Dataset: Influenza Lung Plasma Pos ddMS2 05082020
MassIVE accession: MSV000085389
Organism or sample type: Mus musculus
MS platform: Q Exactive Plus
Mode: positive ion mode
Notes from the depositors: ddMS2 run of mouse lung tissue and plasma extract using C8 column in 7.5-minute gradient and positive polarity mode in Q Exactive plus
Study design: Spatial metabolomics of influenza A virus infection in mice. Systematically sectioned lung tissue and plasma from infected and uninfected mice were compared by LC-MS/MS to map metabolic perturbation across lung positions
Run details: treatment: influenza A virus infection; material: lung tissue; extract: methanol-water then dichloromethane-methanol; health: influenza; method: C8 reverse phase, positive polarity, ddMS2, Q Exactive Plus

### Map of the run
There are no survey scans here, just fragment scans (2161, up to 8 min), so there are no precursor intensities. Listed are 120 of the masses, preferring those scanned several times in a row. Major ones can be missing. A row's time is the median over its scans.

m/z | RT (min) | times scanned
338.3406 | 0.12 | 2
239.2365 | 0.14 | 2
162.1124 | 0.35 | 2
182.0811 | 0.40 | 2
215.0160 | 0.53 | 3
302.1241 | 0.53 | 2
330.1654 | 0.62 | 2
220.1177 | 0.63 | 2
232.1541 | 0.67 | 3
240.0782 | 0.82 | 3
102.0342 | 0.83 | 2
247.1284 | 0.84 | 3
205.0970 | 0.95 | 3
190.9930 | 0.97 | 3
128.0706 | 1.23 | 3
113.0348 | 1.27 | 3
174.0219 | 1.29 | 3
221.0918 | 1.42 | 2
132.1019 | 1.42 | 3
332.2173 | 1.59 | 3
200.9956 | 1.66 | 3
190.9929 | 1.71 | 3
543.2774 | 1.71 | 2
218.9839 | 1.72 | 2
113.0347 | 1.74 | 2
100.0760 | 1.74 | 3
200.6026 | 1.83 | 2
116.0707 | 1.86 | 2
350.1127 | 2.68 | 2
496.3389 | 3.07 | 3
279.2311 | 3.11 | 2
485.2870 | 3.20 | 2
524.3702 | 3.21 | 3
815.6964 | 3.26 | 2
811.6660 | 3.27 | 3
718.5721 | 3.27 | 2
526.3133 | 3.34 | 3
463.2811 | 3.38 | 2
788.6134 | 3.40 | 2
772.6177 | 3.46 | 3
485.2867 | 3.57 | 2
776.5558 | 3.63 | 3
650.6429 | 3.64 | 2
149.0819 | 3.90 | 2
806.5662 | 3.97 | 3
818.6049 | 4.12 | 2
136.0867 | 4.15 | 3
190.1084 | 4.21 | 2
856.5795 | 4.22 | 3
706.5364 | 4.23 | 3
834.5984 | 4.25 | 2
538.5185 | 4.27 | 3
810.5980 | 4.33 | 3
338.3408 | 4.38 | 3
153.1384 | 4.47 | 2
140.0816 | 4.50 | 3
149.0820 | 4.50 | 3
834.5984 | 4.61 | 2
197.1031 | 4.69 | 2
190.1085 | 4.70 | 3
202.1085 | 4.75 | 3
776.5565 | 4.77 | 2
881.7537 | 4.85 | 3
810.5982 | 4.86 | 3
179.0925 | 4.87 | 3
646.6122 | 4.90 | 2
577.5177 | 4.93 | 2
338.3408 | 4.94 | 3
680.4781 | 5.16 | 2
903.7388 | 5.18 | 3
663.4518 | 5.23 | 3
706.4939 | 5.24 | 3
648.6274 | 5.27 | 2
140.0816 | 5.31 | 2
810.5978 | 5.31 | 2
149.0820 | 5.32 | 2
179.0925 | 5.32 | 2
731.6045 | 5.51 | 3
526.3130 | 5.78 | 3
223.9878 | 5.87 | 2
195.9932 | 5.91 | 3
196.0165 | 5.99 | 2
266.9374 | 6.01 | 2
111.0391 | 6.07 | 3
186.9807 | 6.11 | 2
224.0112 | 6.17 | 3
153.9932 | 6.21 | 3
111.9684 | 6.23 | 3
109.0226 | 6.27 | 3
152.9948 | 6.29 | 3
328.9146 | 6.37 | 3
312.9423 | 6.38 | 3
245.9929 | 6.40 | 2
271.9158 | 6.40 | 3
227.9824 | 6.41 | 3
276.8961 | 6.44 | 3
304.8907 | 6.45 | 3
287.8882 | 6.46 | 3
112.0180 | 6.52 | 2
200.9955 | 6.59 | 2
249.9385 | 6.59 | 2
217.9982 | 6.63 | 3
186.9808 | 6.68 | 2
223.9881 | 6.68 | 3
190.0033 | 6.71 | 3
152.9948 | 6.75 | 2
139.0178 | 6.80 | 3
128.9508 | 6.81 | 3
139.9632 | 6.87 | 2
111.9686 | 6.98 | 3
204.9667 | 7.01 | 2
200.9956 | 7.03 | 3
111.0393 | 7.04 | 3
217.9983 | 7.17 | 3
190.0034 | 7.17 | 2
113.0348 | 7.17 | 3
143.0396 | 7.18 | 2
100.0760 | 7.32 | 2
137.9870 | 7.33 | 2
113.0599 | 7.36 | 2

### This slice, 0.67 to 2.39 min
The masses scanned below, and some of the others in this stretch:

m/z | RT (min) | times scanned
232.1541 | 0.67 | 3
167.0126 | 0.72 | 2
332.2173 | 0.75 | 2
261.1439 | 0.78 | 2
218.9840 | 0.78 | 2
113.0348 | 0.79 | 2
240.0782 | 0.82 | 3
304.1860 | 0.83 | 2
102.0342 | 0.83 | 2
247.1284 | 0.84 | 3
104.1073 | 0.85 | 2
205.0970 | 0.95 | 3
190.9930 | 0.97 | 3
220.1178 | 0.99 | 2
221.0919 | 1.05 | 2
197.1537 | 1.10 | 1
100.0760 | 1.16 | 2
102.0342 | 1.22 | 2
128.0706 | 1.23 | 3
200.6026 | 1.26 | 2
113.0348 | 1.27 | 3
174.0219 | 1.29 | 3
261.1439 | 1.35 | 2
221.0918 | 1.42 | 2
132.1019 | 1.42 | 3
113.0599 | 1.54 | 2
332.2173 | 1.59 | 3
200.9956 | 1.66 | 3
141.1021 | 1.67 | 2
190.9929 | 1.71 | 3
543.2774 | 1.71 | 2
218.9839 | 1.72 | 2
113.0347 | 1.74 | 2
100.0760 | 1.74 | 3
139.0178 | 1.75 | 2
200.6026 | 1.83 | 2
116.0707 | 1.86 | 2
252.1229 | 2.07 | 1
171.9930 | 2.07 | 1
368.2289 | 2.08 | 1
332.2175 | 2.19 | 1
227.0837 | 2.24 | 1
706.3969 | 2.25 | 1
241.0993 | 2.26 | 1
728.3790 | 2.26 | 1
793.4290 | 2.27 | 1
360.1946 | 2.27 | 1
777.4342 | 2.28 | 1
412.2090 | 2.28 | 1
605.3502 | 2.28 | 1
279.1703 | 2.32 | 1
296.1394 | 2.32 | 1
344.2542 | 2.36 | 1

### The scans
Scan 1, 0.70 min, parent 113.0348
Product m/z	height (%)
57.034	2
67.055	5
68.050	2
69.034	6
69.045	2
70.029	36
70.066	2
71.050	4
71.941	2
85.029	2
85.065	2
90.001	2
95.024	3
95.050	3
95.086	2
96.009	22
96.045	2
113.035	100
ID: C4H4N2O2, [M+H]+: Uracil or an isomer (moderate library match). O=c1cc[nH]c(=O)[nH]1. Class: Diazines.
Peaks:
- 113.035 = precursor
- 96.009 = C4H2NO2+ (NH3 lost)
- 95.024 = C4H3N2O+ (H2O lost)
- 70.029 = C3H4NO+ (HNCO lost)
- 69.045 = C3H5N2+ (CO2 lost)

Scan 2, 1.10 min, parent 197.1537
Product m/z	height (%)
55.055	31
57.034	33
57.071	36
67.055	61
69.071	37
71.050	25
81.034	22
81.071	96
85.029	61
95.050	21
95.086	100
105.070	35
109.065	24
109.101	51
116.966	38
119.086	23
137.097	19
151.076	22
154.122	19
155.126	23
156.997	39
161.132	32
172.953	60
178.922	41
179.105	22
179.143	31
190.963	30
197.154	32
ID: Ion formula C12H21O2+; adduct and structure open. Estimated probability 0.94.
Peaks:
- 197.154 = precursor
- 179.143 = C12H19O+ (H2O lost)
- 137.097 = C9H13O+ (C3H8O lost)
- 119.086 = C9H11+
- 109.101 = C8H13+ (C4H8O2 lost)
- 109.065 = C7H9O+ (C5H12O lost)
- 105.070 = C8H9+
- 95.086 = C7H11+
- 95.050 = C6H7O+
- 85.029 = C4H5O2+
- 81.071 = C6H9+
- 81.034 = C5H5O+
- 71.050 = C4H7O+
- 69.071 = C5H9+
- 67.055 = C5H7+
- 57.071 = C4H9+
- 57.034 = C3H5O+
- 55.055 = C4H7+

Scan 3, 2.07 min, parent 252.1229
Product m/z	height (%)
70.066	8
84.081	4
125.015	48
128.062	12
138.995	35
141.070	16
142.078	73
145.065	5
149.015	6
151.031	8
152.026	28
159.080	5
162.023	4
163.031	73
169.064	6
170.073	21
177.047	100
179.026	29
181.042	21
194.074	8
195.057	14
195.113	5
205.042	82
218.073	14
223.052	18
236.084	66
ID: By mass alone: 70.066 C4H8N+.

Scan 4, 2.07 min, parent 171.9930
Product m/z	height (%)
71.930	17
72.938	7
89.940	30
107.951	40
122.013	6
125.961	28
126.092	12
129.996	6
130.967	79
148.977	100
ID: Reads as inorganic or metal-containing ion. Estimated probability 0.80.

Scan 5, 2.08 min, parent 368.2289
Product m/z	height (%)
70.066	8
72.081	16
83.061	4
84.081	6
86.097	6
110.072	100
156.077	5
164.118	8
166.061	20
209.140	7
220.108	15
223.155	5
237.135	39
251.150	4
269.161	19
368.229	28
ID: Tentatively CC(C)CC(NC(=O)C(Cc1cnc[nH]1)NC(=O)C(N)C(C)C)C(=O)O or a related isomer (C17H29N5O4, [M+H]+). Estimated probability 0.52. Class: Polypeptides.
Chance of each structure for C17H29N5O4 [M+H]+:
- CCC(C)C(NC(=O)C(Cc1cnc[nH]1)NC(=O)C(N)C(C)C)C(=O)O 0.12
- CC(C)CC(NC(=O)C(Cc1cnc[nH]1)NC(=O)C(N)C(C)C)C(=O)O 0.12
- none of these 0.76
Peaks:
- 368.229 = precursor
- 251.150 = C12H19N4O2+
- 237.135 = C11H17N4O2+
- 223.155 = C11H19N4O+
- 220.108 = C11H14N3O2+
- 209.140 = C10H17N4O+
- 166.061 = C7H8N3O2+
- 164.118 = C9H14N3+
- 156.077 = C6H10N3O2+
- 110.072 = C5H8N3+
- 86.097 = C5H12N+
- 84.081 = C5H10N+
- 83.061 = C4H7N2+
- 72.081 = C4H10N+
- 70.066 = C4H8N+

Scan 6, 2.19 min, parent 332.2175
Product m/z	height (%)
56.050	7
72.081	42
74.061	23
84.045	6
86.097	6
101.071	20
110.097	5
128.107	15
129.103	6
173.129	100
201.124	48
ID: Ion C15H30N3O5+, likely [M+H]+ of C15H29N3O5; structure open. Estimated probability 0.96.
Chance of each structure for C15H29N3O5 [M+H]+:
- Thr-Val-Leu, CC(C)CC(NC(=O)C(NC(=O)C(N)C(C)O)C(C)C)C(=O)O 0.20
- Thr-Val-Ile, CCC(C)C(NC(=O)C(NC(=O)C(N)C(C)O)C(C)C)C(=O)O 0.14
- none of these 0.66
Peaks:
- 201.124 = C9H17N2O3+
- 173.129 = C8H17N2O2+
- 129.103 = C6H13N2O+
- 128.107 = C7H14NO+
- 110.097 = C7H12N+
- 101.071 = C4H9N2O+
- 86.097 = C5H12N+
- 84.045 = C4H6NO+
- 74.061 = C3H8NO+
- 72.081 = C4H10N+
- 56.050 = C3H6N+

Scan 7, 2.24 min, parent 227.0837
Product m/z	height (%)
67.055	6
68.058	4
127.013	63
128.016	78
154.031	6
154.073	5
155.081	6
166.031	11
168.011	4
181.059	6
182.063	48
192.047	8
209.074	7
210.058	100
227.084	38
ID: Reads as iron adduct ion (FeC9H19N2O+). Estimated probability 0.84.

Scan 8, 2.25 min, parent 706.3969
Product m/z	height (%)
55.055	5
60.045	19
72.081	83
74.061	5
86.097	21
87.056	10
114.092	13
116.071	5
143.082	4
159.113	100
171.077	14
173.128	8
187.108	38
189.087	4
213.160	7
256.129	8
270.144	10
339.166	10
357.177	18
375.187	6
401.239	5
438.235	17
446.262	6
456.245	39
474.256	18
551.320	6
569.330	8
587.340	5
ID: Ion C30H56N7O12+, likely [M+H]+ of C30H55N7O12; structure open. Estimated probability 0.75.
Chance of each structure for C30H55N7O12 [M+H]+:
- CC(C)CC(NC(=O)C(NC(=O)C(CO)NC(=O)C(NC(=O)C(NC(=O)C(N)CO)C(C)C)C(C)O)C(C)C)C(=O)NC(C(=O)O)C(C)O (in silico) 0.17
- none of these 0.83
Peaks:
- 551.320 = C25H47N2O11+
- 357.177 = C14H29O10+
- 339.166 = C14H27O9+
- 256.129 = C11H18N3O4+
- 213.160 = C11H21N2O2+
- 189.087 = C7H13N2O4+
- 187.108 = C8H15N2O3+
- 173.128 = C8H17N2O2+
- 171.077 = C7H11N2O3+
- 159.113 = C7H15N2O2+
- 143.082 = C6H11N2O2+
- 116.071 = C5H10NO2+
- 114.092 = C6H12NO+
- 87.056 = C3H7N2O+
- 86.097 = C5H12N+
- 74.061 = C3H8NO+
- 72.081 = C4H10N+
- 60.045 = C2H6NO+
- 55.055 = C4H7+

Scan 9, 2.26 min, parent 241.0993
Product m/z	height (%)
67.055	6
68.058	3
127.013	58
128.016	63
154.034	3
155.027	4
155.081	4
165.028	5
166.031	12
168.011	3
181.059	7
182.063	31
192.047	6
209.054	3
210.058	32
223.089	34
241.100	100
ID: Reads as iron adduct ion (FeC10H21N2O+). Estimated probability 0.90.

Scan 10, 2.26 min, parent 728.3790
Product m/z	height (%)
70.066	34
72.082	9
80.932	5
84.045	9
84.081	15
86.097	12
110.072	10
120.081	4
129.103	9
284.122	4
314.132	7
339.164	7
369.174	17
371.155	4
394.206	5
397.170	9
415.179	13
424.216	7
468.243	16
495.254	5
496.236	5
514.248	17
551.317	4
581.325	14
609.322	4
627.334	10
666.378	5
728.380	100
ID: Appears at about the same time as scan 8, and the two masses fit one molecule, C30H55N7O12, as [M+H]+ there and [M+Na]+ here. So this ion is probably C30H55N7NaO12+.
Peaks:
- 728.380 = precursor
- 627.334 = C26H48N6NaO10+
- 495.254 = C19H40N2NaO11+
- 339.164 = C10H23N6O7+
- 129.103 = C6H13N2O+
- 120.081 = C8H10N+
- 110.072 = C5H8N3+
- 86.097 = C5H12N+
- 84.081 = C5H10N+
- 84.045 = C4H6NO+
- 72.082 = C4H10N+
- 70.066 = C4H8N+

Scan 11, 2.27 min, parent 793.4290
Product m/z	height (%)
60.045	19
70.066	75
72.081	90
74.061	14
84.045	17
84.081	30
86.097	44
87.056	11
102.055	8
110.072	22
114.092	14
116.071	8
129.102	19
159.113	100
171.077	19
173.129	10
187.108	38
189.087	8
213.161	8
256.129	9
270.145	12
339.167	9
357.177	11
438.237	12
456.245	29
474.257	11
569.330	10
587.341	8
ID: By mass alone: 173.129 C8H17N2O2+, 171.077 C7H11N2O3+, 116.071 C5H10NO2+, 114.092 C6H12NO+, 110.072 C5H8N3+, 102.055 C4H8NO2+, 87.056 C3H7N2O+, 86.097 C5H12N+, 84.081 C5H10N+, 84.045 C4H6NO+, 74.061 C3H8NO+, 72.081 C4H10N+, 70.066 C4H8N+, 60.045 C2H6NO+. Often a marker: 110.072 (histidine immonium), 86.097 (leucine or isoleucine immonium), 84.081 (lysine or pipecolate immonium); isomers are possible.

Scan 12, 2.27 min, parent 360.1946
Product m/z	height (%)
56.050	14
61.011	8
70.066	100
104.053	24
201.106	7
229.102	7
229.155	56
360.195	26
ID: Ion C16H30N3O4S+, likely [M+H]+ of C16H29N3O4S; structure open. Estimated probability 0.90. Class: Carboxylic acids and derivatives.
Chance of each structure for C16H29N3O4S [M+H]+:
- Met-Pro-Leu, CSCCC(N)C(=O)N1CCCC1C(=O)NC(CC(C)C)C(=O)O 0.20
- Met-Pro-Ile, CCC(C)C(NC(=O)C1CCCN1C(=O)C(N)CCSC)C(=O)O 0.17
- none of these 0.63
Peaks:
- 360.195 = precursor
- 229.155 = C11H21N2O3+
- 229.102 = C10H17N2O2S+
- 201.106 = C9H17N2OS+
- 104.053 = C4H10NS+
- 70.066 = C4H8N+
- 61.011 = C2H5S+
- 56.050 = C3H6N+

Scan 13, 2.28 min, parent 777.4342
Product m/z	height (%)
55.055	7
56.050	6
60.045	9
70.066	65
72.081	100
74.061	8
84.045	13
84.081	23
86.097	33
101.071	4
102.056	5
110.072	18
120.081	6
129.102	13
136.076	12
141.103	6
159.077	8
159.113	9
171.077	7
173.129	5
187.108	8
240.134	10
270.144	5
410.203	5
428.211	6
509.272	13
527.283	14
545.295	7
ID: By mass alone: 171.077 C7H11N2O3+, 159.077 C6H11N2O3+, 141.103 C7H13N2O+, 136.076 C8H10NO+, 120.081 C8H10N+, 110.072 C5H8N3+, 102.056 C4H8NO2+, 86.097 C5H12N+, 84.081 C5H10N+, 84.045 C4H6NO+, 74.061 C3H8NO+, 72.081 C4H10N+, 70.066 C4H8N+, 60.045 C2H6NO+, 56.050 C3H6N+, 55.055 C4H7+. Often a marker: 110.072 (histidine immonium), 86.097 (leucine or isoleucine immonium), 84.081 (lysine or pipecolate immonium); isomers are possible.

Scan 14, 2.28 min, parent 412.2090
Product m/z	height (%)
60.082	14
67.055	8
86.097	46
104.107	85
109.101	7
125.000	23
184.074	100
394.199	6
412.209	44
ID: A weak lead: LPC 9:1;O, C17H34NO8P, [M+H]+. Estimated probability 0.76.
Peaks:
- 412.209 = precursor
- 394.199 = C17H33NO7P+ (H2O lost)
- 184.074 = C5H15NO4P+
- 125.000 = C2H6O4P+
- 109.101 = C8H13+
- 104.107 = C5H14NO+
- 86.097 = C5H12N+
- 67.055 = C5H7+
- 60.082 = C3H10N+

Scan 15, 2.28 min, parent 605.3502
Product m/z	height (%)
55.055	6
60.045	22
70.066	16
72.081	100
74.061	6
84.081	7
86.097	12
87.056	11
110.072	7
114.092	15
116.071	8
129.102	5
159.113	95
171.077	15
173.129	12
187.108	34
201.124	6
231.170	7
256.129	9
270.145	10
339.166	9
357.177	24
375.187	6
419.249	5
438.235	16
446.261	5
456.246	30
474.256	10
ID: Ion C26H49N6O10+, likely [M+H]+ of C26H48N6O10; structure open. Estimated probability 0.85.
Peaks:
- 474.256 = C20H36N5O8+
- 456.246 = C20H34N5O7+
- 446.261 = C19H36N5O7+
- 438.235 = C19H36NO10+
- 419.249 = C13H35N6O9+
- 357.177 = C14H29O10+
- 339.166 = C14H27O9+
- 270.145 = C10H18N6O3+•
- 201.124 = C9H17N2O3+
- 187.108 = C8H15N2O3+
- 173.129 = C8H17N2O2+
- 171.077 = C7H11N2O3+
- 159.113 = C7H15N2O2+
- 129.102 = C6H13N2O+
- 116.071 = C5H10NO2+
- 114.092 = C6H12NO+
- 110.072 = C5H8N3+
- 87.056 = C3H7N2O+
- 86.097 = C5H12N+
- 84.081 = C5H10N+
- 74.061 = C3H8NO+
- 72.081 = C4H10N+
- 70.066 = C4H8N+
- 60.045 = C2H6NO+
- 55.055 = C4H7+

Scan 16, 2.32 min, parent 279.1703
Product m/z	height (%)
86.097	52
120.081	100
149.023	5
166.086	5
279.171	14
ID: Tentatively H-Phe-Leu-OH, CC(C)CC(NC(=O)C(N)Cc1ccccc1)C(=O)O or a related isomer (C15H22N2O3, [M+H]+). Estimated probability 0.55. Class: Carboxylic acids and derivatives.
Peaks:
- 279.171 = precursor
- 166.086 = C9H12NO2+
- 149.023 = C8H5O3+
- 120.081 = C8H10N+
- 86.097 = C5H12N+

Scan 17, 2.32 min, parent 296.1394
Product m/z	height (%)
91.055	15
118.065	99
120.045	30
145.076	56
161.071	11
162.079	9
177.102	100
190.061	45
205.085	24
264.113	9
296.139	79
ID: Formula candidates: C17H18N3O2+ 0.86. The first would be C17H17N3O2 as [M+H]+. If C17H18N3O2+: peaks explained: 190.061 C9H8N3O2+, 177.102 C10H13N2O+, 161.071 C9H9N2O+, 145.076 C9H9N2+, 120.045 C7H6NO+, 118.065 C8H8N+, 91.055 C7H7+.

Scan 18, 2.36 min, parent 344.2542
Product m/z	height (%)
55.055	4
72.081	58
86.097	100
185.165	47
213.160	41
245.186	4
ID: Ion C17H34N3O4+, likely [M+H]+ of C17H33N3O4; structure open. Estimated probability 0.99. Class: Polypeptides.
Chance of each structure for C17H33N3O4 [M+H]+:
- Val-Ile-Ile, CCC(C)C(NC(=O)C(NC(=O)C(N)C(C)C)C(C)CC)C(=O)O 0.06
- Val-Ile-Leu, CCC(C)C(NC(=O)C(N)C(C)C)C(=O)NC(CC(C)C)C(=O)O 0.04
- Val-Leu-Ile, CCC(C)C(NC(=O)C(CC(C)C)NC(=O)C(N)C(C)C)C(=O)O 0.03
- none of these 0.87
Peaks:
- 245.186 = C12H25N2O3+ (C5H9NO lost)
- 213.160 = C11H21N2O2+
- 185.165 = C10H21N2O+
- 86.097 = C5H12N+
- 72.081 = C4H10N+
- 55.055 = C4H7+

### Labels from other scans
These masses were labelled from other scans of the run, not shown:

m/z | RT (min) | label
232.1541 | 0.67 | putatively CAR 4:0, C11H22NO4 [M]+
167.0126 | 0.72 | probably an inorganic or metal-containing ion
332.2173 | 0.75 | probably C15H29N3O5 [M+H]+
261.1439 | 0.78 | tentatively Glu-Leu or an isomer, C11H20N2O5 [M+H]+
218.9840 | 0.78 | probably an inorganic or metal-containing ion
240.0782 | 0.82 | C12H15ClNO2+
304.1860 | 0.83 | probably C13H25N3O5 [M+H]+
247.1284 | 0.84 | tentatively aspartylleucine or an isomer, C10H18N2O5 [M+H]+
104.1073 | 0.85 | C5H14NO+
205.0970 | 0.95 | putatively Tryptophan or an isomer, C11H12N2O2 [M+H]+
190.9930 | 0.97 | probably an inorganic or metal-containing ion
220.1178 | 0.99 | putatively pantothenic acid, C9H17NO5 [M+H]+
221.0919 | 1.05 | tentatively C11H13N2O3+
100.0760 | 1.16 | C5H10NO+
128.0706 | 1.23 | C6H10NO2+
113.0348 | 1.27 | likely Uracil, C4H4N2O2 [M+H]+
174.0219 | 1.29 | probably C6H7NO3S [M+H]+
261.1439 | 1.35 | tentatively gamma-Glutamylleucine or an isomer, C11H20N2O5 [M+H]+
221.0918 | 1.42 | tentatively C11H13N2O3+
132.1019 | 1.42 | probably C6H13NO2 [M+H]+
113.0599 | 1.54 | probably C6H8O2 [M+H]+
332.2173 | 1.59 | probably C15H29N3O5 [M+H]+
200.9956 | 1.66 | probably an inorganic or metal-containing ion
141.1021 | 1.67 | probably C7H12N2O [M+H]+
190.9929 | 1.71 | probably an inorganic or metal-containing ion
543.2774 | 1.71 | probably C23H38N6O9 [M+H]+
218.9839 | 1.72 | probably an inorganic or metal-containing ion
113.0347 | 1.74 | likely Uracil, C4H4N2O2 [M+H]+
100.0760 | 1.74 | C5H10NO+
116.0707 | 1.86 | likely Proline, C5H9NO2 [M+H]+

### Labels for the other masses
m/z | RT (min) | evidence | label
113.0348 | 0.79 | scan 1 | tentatively Uracil or an isomer, C4H4N2O2 [M+H]+
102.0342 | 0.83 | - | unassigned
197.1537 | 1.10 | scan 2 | C12H21O2+
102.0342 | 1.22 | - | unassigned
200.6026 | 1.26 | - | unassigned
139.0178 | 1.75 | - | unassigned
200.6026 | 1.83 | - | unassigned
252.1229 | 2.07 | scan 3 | unassigned
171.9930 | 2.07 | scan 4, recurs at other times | probably an inorganic or metal-containing ion (perhaps background, or a peak's tail)
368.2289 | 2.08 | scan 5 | tentatively CC(C)CC(NC(=O)C(Cc1cnc[nH]1)NC(=O)C(N)C(C)C)C(=O)O or an isomer, C17H29N5O4 [M+H]+
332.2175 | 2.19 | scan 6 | probably C15H29N3O5 [M+H]+
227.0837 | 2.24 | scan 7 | probably an iron adduct ion
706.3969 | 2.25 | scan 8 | probably C30H55N7O12 [M+H]+
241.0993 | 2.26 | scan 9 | probably an iron adduct ion
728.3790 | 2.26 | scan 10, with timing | probably [M+Na]+ of the molecule that gives 706.3969 (C30H55N7O12)
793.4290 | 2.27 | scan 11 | unassigned
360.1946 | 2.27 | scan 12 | probably C16H29N3O4S [M+H]+
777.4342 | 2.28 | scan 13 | unassigned
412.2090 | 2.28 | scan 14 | tentatively LPC 9:1;O, C17H34NO8P [M+H]+
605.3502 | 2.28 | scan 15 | probably C26H48N6O10 [M+H]+
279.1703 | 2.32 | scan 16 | tentatively H-Phe-Leu-OH or an isomer, C15H22N2O3 [M+H]+
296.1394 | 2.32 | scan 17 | unassigned
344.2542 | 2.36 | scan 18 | probably C17H33N3O4 [M+H]+

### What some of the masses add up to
- At 2.25 min, 2 masses probably come from one molecule, C30H55N7O12: 706.3969 [M+H]+ and 728.3790 [M+Na]+.